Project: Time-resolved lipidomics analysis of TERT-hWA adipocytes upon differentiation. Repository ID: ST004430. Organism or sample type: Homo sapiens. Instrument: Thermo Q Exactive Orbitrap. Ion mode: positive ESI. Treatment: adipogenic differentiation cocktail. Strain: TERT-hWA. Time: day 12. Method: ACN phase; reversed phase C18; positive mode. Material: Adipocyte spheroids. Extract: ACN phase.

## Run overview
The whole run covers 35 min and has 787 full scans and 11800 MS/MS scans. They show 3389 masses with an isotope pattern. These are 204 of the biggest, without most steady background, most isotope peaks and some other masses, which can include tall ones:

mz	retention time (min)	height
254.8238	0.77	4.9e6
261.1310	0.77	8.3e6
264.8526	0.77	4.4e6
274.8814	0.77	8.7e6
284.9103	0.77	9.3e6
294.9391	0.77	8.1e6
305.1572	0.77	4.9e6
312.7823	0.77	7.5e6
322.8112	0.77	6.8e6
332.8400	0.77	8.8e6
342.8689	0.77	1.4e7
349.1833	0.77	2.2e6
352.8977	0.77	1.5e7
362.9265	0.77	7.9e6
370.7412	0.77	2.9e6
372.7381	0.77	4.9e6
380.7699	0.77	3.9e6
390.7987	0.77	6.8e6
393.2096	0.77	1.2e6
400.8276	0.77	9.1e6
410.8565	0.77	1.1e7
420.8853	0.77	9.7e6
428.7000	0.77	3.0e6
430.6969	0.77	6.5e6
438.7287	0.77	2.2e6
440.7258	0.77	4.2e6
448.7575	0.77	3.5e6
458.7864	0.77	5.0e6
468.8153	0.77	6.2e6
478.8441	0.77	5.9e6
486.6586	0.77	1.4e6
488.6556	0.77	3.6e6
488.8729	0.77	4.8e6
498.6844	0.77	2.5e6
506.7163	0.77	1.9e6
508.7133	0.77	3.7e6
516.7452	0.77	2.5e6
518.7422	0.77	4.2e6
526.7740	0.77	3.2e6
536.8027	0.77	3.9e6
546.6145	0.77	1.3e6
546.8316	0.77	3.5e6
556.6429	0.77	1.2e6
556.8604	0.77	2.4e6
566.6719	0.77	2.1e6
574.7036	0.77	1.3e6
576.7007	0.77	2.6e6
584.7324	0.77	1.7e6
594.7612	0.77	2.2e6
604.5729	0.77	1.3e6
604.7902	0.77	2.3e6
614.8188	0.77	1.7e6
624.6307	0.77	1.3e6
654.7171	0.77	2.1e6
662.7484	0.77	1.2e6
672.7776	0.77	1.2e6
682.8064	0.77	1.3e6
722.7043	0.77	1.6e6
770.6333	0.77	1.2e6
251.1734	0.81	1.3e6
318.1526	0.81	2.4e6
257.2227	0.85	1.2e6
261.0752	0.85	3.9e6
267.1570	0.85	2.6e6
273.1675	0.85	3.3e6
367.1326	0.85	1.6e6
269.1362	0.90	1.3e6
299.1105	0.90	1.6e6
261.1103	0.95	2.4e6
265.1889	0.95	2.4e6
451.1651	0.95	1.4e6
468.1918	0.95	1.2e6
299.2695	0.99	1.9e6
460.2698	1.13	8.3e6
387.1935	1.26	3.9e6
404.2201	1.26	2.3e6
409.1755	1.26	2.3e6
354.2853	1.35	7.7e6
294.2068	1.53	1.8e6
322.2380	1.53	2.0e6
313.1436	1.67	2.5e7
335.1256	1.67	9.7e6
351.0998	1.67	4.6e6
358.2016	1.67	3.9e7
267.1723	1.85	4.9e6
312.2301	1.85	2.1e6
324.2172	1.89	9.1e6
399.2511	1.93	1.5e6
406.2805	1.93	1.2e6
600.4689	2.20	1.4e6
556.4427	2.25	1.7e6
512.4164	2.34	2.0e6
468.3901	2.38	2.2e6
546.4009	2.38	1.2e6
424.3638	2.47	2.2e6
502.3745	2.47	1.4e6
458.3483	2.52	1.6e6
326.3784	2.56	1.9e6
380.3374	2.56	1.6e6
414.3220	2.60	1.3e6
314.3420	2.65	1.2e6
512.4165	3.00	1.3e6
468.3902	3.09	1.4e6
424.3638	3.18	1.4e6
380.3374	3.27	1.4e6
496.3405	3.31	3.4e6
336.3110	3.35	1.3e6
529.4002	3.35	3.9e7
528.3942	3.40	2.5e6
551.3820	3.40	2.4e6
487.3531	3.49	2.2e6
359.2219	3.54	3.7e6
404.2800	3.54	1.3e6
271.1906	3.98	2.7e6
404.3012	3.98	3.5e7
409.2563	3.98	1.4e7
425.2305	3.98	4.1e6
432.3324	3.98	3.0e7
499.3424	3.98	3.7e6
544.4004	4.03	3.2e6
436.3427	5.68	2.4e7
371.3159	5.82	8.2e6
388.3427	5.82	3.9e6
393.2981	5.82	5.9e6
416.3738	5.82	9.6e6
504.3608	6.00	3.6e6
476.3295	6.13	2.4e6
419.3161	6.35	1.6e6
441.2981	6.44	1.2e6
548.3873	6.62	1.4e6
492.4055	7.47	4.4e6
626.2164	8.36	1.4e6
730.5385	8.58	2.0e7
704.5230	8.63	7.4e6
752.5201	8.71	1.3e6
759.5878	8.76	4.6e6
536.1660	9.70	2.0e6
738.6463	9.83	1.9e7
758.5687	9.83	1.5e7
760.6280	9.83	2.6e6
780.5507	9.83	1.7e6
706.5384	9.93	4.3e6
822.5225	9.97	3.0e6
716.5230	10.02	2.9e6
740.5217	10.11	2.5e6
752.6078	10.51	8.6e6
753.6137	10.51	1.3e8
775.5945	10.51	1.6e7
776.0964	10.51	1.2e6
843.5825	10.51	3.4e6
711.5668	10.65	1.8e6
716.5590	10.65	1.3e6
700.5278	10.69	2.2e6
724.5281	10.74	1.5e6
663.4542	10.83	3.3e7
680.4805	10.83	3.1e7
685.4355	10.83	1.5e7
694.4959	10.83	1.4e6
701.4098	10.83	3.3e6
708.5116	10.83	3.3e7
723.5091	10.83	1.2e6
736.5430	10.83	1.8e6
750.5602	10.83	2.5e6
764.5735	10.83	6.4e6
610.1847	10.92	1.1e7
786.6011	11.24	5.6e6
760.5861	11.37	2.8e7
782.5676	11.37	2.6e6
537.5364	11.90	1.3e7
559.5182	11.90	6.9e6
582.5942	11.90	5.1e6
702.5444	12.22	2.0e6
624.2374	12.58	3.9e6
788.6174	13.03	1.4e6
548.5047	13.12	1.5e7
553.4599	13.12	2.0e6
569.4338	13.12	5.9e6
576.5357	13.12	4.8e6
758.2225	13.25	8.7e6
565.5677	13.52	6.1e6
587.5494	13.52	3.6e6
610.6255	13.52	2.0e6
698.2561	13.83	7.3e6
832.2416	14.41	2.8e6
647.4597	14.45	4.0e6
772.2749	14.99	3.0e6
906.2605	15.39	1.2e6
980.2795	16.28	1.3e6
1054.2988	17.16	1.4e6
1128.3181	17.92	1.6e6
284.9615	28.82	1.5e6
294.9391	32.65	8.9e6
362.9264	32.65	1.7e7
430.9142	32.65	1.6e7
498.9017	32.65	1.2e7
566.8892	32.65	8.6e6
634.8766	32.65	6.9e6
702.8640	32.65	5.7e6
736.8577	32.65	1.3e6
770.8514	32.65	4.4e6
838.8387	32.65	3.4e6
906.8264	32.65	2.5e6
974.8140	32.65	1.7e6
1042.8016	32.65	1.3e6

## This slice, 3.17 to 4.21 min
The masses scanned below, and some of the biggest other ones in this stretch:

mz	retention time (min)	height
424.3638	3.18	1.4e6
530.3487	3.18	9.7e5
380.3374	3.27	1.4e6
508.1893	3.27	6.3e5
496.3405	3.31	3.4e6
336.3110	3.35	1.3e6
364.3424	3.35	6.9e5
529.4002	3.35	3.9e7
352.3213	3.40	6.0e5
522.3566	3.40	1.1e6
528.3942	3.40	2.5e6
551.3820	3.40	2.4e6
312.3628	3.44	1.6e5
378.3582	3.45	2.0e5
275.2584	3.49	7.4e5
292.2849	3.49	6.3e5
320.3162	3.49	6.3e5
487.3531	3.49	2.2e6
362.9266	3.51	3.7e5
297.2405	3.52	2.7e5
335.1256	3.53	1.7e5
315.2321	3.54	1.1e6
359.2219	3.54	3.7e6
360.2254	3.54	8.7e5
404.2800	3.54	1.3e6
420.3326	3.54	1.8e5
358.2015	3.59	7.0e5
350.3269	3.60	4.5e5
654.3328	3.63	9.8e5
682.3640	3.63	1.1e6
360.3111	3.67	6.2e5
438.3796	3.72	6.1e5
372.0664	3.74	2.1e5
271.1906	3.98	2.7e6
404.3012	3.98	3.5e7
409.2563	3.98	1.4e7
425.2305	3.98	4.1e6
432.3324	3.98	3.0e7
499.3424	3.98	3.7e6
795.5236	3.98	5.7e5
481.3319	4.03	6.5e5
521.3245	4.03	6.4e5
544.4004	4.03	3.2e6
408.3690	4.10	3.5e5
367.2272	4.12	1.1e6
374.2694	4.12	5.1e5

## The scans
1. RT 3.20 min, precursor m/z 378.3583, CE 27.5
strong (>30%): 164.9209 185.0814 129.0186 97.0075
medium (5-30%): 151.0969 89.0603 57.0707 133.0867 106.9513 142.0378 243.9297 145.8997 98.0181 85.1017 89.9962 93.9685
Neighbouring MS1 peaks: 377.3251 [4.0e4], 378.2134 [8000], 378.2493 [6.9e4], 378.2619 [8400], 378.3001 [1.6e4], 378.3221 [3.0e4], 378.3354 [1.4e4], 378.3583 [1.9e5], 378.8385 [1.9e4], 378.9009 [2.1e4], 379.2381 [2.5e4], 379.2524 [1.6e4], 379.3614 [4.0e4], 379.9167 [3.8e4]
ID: Best ion formula, uncertain: C21H48NO4+.

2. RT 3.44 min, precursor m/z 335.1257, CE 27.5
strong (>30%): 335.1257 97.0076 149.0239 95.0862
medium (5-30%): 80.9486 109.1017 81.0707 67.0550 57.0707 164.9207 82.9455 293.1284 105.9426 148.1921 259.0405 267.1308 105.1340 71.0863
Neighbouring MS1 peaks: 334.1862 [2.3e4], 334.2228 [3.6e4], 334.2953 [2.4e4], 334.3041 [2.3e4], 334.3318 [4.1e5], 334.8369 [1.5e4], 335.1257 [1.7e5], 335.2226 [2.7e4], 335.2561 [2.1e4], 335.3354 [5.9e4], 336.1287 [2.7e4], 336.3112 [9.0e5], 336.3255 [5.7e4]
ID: Composition C19H20NaO4+; not identified further. Another ion of the same compound would help confirm this.

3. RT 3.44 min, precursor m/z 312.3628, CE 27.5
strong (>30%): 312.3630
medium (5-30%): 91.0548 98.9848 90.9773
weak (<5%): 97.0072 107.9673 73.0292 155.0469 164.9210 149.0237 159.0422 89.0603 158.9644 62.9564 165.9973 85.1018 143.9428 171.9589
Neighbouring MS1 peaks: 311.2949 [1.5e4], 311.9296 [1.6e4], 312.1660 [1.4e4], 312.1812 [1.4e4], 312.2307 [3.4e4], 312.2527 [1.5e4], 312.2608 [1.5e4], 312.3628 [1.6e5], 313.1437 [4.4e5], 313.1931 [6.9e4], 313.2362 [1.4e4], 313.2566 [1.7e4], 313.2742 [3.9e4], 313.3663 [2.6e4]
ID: By mass alone: 91.0548 C7H7+, 89.0603 C4H9O2+, 85.1018 C6H13+. Often a marker: 91.0548 (benzyl or tropylium); isomers are possible. No formula scored well. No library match.

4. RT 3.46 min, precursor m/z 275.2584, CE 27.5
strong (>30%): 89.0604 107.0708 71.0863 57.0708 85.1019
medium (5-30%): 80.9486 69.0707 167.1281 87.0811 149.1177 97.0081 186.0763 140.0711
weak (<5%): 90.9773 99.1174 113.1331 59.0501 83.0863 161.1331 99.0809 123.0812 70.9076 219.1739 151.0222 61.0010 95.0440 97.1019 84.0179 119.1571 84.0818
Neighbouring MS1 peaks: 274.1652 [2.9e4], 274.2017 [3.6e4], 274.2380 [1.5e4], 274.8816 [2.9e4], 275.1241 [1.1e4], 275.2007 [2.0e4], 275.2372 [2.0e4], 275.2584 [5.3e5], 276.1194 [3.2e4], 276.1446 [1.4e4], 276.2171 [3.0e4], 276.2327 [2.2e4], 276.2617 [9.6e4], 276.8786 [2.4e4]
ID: [M+H]+ of C16H34O3; probably 2-(2-dodecoxyethoxy)ethanol, CCCCCCCCCCCCOCCOCCO or a near isomer. Class: Organooxygen compounds.
Fragment ions: 149.1177: C7H17O3+; 107.0708: C4H11O3+; 87.0811: C5H11O+; 85.1019: C6H13+; 71.0863: C5H11+; 69.0707: C5H9+; 57.0708: C4H9+

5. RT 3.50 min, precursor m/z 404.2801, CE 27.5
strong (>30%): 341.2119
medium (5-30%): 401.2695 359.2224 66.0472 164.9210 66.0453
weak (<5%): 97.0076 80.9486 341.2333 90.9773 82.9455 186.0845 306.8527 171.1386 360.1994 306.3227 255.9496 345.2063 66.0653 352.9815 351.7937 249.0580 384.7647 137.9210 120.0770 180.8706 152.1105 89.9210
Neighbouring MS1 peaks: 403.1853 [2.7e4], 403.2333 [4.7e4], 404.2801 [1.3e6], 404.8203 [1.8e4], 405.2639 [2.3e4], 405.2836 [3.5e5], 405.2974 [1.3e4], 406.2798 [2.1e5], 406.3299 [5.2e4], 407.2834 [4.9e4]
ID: Best ion formula, uncertain: C24H38NO4+.
Fragment ions: 359.2224: C22H31O4+ (C2H7N lost); 341.2119: C22H29O3+

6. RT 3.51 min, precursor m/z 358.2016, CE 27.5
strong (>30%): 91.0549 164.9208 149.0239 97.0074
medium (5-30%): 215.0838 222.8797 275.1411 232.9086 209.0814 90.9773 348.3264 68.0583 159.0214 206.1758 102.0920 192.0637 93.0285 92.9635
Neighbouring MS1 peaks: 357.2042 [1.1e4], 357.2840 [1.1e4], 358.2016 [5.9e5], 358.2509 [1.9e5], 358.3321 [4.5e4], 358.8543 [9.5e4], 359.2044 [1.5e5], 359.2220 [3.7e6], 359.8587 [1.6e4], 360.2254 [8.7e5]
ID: Best ion formula, uncertain: C21H28NO4+. The call may need more than this one scan.

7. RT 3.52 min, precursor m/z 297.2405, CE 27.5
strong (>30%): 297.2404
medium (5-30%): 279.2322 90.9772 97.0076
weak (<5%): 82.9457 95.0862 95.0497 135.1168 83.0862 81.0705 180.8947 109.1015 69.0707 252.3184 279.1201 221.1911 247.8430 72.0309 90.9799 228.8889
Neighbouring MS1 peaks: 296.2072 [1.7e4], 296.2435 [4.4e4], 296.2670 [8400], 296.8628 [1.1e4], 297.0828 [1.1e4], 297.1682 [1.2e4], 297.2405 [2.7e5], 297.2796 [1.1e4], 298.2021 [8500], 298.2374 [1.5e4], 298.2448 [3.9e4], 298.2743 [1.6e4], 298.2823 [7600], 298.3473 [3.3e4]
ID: Composition C16H34NaO3+; not identified further. Another ion of the same compound would help confirm this.

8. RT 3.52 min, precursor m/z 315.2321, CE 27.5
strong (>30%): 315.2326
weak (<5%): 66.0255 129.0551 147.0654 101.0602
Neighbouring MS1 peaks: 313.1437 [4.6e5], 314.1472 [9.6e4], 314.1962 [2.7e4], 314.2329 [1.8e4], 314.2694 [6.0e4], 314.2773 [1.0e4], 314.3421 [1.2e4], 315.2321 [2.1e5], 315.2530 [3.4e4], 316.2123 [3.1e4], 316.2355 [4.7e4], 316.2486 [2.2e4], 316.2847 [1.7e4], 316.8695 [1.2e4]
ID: Composition C21H31O2+; not identified further. This scan alone may not settle the call.

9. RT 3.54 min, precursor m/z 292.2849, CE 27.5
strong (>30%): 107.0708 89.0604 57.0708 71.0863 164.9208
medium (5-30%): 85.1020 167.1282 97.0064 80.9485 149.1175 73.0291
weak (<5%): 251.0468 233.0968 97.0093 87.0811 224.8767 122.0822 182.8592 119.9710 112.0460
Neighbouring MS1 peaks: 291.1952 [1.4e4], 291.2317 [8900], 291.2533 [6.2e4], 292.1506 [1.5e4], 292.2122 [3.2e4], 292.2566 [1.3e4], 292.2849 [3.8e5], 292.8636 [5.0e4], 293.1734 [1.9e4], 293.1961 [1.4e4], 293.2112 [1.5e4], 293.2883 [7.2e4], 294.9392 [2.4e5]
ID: Elutes with scan 4, and the two masses fit one molecule, C16H34O3, as [M+H]+ there and [M+NH4]+ here. The ion is then C16H38NO3+.
Possible structures for C16H34O3 [M+NH4]+ (probability): 48% 2-(2-dodecoxyethoxy)ethanol, CCCCCCCCCCCCOCCOCCO; 52% other
Fragment ions: 149.1175: C7H17O3+; 107.0708: C4H11O3+; 87.0811: C5H11O+; 85.1020: C6H13+; 73.0291: C3H5O2+; 71.0863: C5H11+; 57.0708: C4H9+

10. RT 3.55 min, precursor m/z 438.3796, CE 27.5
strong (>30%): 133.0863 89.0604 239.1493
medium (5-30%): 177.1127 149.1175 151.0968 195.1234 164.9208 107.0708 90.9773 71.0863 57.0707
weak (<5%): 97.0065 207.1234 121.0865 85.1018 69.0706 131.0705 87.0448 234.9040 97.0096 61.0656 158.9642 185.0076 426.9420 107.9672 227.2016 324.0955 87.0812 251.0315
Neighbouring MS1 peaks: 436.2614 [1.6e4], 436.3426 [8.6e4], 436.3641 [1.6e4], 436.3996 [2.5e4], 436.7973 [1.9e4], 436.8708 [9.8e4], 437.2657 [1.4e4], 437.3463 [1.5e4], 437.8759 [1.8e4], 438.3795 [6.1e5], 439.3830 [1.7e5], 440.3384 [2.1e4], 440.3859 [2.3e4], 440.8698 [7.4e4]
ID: C23H52NO6+; most likely C23H48O6 as [M+NH4]+. No structure assigned. Class: Organooxygen compounds.
Possible structures for C23H48O6 [M+NH4]+ (probability): 13% 2-[2-[2-[2-(2-tridecoxyethoxy)ethoxy]ethoxy]ethoxy]ethanol, CCCCCCCCCCCCCOCCOCCOCCOCCOCCO; 8% CCCCCCCCCCCC(C)OCCOCCOCCOCCOCCO (in silico); 3% CCCCCCCC(CCCCC)OCCOCCOCCOCCOCCO; 76% other
Fragment ions: 239.1493: C10H23O6+; 207.1234: C9H19O5+; 195.1234: C8H19O5+; 151.0968: C6H15O4+; 149.1175: C7H17O3+; 121.0865: C5H13O3+; 107.0708: C4H11O3+; 85.1018: C6H13+; 71.0863: C5H11+; 57.0707: C4H9+

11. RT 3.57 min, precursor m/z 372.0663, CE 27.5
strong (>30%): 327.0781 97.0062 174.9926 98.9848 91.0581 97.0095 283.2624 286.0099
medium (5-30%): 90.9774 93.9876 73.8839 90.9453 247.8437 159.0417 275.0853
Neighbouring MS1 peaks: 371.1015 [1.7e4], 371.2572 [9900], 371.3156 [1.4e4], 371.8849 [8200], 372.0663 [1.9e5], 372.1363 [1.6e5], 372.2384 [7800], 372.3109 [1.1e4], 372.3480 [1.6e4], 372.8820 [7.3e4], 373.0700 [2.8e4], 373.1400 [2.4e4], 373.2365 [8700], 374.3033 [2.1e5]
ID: Likely inorganic or metal-containing ion. This scan alone may not settle the call. The spectrum may be mixed.

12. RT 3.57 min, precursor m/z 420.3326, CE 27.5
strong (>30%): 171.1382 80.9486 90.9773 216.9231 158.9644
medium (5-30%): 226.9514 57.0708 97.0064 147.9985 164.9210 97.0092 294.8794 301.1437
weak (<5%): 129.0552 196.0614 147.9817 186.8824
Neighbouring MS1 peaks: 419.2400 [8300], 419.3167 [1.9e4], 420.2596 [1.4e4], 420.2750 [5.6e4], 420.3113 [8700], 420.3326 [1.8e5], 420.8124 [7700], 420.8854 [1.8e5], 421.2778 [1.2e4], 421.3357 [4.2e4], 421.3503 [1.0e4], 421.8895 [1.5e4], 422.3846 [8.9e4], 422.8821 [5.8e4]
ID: [M+NH4]+ of C22H42O6; best candidate, uncertain: Triethylene glycol bis(2-ethylhexanoate), CCCCC(CC)C(=O)OCCOCCOCCOC(=O)C(CC)CCCC. Much of the strong signal is not assigned to this ion.

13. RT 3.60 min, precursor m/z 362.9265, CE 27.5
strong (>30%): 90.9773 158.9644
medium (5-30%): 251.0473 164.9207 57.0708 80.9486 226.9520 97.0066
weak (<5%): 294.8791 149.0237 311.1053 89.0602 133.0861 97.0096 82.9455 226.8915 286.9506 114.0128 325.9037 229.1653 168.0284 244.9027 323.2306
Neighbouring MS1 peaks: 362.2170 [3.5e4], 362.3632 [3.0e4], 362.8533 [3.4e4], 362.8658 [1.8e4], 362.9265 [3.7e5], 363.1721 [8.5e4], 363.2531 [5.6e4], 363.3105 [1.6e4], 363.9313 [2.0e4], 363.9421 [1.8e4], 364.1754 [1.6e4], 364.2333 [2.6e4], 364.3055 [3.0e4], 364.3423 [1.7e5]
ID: Likely salt cluster ion.

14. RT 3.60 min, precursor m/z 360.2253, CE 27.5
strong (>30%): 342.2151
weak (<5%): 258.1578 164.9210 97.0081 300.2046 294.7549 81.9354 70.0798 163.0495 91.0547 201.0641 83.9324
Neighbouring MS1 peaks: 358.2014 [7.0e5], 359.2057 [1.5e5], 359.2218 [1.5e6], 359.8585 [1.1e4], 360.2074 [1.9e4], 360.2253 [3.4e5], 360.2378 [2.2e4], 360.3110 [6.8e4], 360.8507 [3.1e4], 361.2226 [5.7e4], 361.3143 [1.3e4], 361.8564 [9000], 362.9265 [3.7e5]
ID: Best ion formula, uncertain: C22H31O4+. What was isolated is the M+1 isotope of that ion.

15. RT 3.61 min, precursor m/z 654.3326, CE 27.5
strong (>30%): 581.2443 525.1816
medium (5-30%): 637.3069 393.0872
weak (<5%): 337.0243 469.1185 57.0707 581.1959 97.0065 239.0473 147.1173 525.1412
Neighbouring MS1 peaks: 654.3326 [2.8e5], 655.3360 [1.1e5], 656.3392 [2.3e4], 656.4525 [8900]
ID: [M+NH4]+ of C33H50O8P2; best candidate, uncertain: CC(C)(C)c1ccc(OP2(=O)OCC3(CO2)COP(=O)(Oc2ccc(C(C)(C)C)cc2C(C)(C)C)OC3)c(C(C)(C)C)c1. Class: Organic phosphoric acids and derivatives.
Possible structures for C33H50O8P2 [M+NH4]+ (probability): 65% CC(C)(C)c1ccc(OP2(=O)OCC3(CO2)COP(=O)(Oc2ccc(C(C)(C)C)cc2C(C)(C)C)OC3)c(C(C)(C)C)c1; 35% other
Fragment ions: 637.3069: C33H51O8P2+ (NH3 lost); 581.2443: C29H43O8P2+ (C4H11N lost); 525.1816: C25H35O8P2+; 393.0872: C15H23O8P2+; 337.0243: C11H15O8P2+

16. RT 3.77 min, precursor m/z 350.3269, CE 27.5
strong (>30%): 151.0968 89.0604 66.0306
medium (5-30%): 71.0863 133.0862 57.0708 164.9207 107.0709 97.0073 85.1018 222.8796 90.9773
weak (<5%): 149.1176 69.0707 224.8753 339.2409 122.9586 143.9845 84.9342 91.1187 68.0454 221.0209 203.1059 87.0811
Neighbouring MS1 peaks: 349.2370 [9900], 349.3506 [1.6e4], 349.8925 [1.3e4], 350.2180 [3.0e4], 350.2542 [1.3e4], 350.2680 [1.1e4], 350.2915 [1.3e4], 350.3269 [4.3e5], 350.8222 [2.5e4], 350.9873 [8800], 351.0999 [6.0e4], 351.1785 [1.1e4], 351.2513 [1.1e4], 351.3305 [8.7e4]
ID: [M+NH4]+ of C19H40O4; a weak lead is 2-[2-(2-tridecoxyethoxy)ethoxy]ethanol, CCCCCCCCCCCCCOCCOCCOCCO or something close to it. Class: Organooxygen compounds.
Fragment ions: 151.0968: C6H15O4+; 149.1176: C7H17O3+; 107.0709: C4H11O3+; 85.1018: C6H13+; 71.0863: C5H11+; 57.0708: C4H9+

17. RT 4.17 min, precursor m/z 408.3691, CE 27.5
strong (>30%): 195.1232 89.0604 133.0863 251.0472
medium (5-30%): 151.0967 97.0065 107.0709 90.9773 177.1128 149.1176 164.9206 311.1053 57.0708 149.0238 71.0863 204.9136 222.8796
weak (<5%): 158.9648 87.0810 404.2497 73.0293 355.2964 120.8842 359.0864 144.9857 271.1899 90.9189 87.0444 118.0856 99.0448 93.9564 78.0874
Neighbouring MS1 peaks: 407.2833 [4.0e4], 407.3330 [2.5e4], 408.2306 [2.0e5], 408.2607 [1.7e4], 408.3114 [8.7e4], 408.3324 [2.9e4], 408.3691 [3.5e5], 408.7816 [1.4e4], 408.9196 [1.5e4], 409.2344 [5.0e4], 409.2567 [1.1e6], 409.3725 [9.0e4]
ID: Best ion formula, uncertain: C22H50NO5+. The spectrum may be mixed.
Possible structures for C22H46O5 [M+NH4]+ (probability): 39% 2-[2-[2-(2-tetradecoxyethoxy)ethoxy]ethoxy]ethanol, CCCCCCCCCCCCCCOCCOCCOCCOCCO; 3% CCCCCCCCCCCCC(C)OCCOCCOCCOCCO (in silico); 58% other
Fragment ions: 195.1232: C8H19O5+; 151.0967: C6H15O4+; 149.1176: C7H17O3+; 107.0709: C4H11O3+; 71.0863: C5H11+; 57.0708: C4H9+

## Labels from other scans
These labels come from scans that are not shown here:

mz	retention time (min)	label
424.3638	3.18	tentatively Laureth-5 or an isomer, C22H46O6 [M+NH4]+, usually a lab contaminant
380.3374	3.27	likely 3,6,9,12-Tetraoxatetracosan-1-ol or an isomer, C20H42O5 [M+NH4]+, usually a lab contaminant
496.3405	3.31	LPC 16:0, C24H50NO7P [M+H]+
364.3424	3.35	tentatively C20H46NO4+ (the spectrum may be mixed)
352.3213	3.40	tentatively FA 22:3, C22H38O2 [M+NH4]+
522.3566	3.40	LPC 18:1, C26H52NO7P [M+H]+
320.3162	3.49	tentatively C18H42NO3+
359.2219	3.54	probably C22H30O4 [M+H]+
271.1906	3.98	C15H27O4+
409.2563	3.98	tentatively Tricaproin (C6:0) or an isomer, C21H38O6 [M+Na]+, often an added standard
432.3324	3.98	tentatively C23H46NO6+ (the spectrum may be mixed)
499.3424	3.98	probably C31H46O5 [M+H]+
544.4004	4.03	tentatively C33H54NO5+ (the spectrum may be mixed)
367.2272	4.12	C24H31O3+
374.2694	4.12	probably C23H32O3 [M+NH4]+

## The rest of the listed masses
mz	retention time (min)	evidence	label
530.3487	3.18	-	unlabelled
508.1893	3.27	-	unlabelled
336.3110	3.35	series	likely an ethoxylated polymer, in a series with steps of C2H4O
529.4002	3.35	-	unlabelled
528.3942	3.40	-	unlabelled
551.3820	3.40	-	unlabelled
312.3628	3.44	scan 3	unlabelled
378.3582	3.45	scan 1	tentatively C21H48NO4+
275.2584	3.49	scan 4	likely 2-(2-dodecoxyethoxy)ethanol or an isomer, C16H34O3 [M+H]+, usually a lab contaminant
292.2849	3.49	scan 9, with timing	probably [M+NH4]+ of the molecule that gives 275.2584 (likely 2-(2-dodecoxyethoxy)ethanol or an isomer), usually a lab contaminant
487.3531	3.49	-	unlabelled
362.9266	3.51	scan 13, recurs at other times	probably a salt cluster ion (perhaps background, or a peak's tail)
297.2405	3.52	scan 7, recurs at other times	probably C16H34NaO3+ (perhaps background, or a peak's tail)
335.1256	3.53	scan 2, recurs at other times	probably C19H20NaO4+ (perhaps background, or a peak's tail)
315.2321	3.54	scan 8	probably C21H31O2+
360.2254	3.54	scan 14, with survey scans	probably an isotope peak of 359.2219
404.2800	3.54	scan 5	tentatively C24H38NO4+
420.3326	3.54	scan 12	tentatively Triethylene glycol bis(2-ethylhexanoate), C22H42O6 [M+NH4]+ (the spectrum may be mixed), usually a lab contaminant
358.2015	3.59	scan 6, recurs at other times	tentatively C21H28NO4+ (perhaps background, or a peak's tail)
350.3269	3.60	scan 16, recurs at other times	tentatively 2-[2-(2-tridecoxyethoxy)ethoxy]ethanol or an isomer, C19H40O4 [M+NH4]+, usually a lab contaminant (perhaps background, or a peak's tail)
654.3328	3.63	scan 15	tentatively CC(C)(C)c1ccc(OP2(=O)OCC3(CO2)COP(=O)(Oc2ccc(C(C)(C)C)cc2C(C)(C)C)OC3)c(C(C)(C)C)c1, C33H50O8P2 [M+NH4]+, usually a lab contaminant
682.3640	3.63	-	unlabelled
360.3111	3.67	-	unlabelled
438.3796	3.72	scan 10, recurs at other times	probably C23H48O6 [M+NH4]+ (perhaps background, or a peak's tail)
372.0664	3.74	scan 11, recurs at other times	probably an inorganic or metal-containing ion (perhaps background, or a peak's tail)
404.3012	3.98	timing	probably [M+NH4]+ of the molecule that gives 409.2563 (tentatively Tricaproin (C6:0) or an isomer), often an added standard
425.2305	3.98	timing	probably [M+K]+ of the molecule that gives 409.2563 (tentatively Tricaproin (C6:0) or an isomer), often an added standard
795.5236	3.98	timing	probably [2M+Na]+ of the molecule that gives 409.2563 (tentatively Tricaproin (C6:0) or an isomer), often an added standard
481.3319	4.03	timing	probably [M+H-H2O]+ of the molecule that gives 499.3424 (C31H46O5)
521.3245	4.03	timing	probably [M+Na]+ of the molecule that gives 499.3424 (C31H46O5)
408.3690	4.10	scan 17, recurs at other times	tentatively C22H50NO5+ (the spectrum may be mixed) (perhaps background, or a peak's tail)

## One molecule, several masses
- At 3.49 min, 2 masses probably come from one molecule, likely 2-(2-dodecoxyethoxy)ethanol or an isomer (C16H34O3), usually a lab contaminant: 275.2584 [M+H]+ and 292.2849 [M+NH4]+.
- At 3.98 min, 4 masses probably come from one molecule, tentatively Tricaproin (C6:0) or an isomer (C21H38O6), often an added standard: 409.2563 [M+Na]+, 404.3012 [M+NH4]+, 425.2305 [M+K]+ and 795.5236 [2M+Na]+.
- At 3.98 min, 3 masses probably come from one molecule, C31H46O5: 499.3424 [M+H]+, 521.3245 [M+Na]+ and 481.3319 [M+H-H2O]+.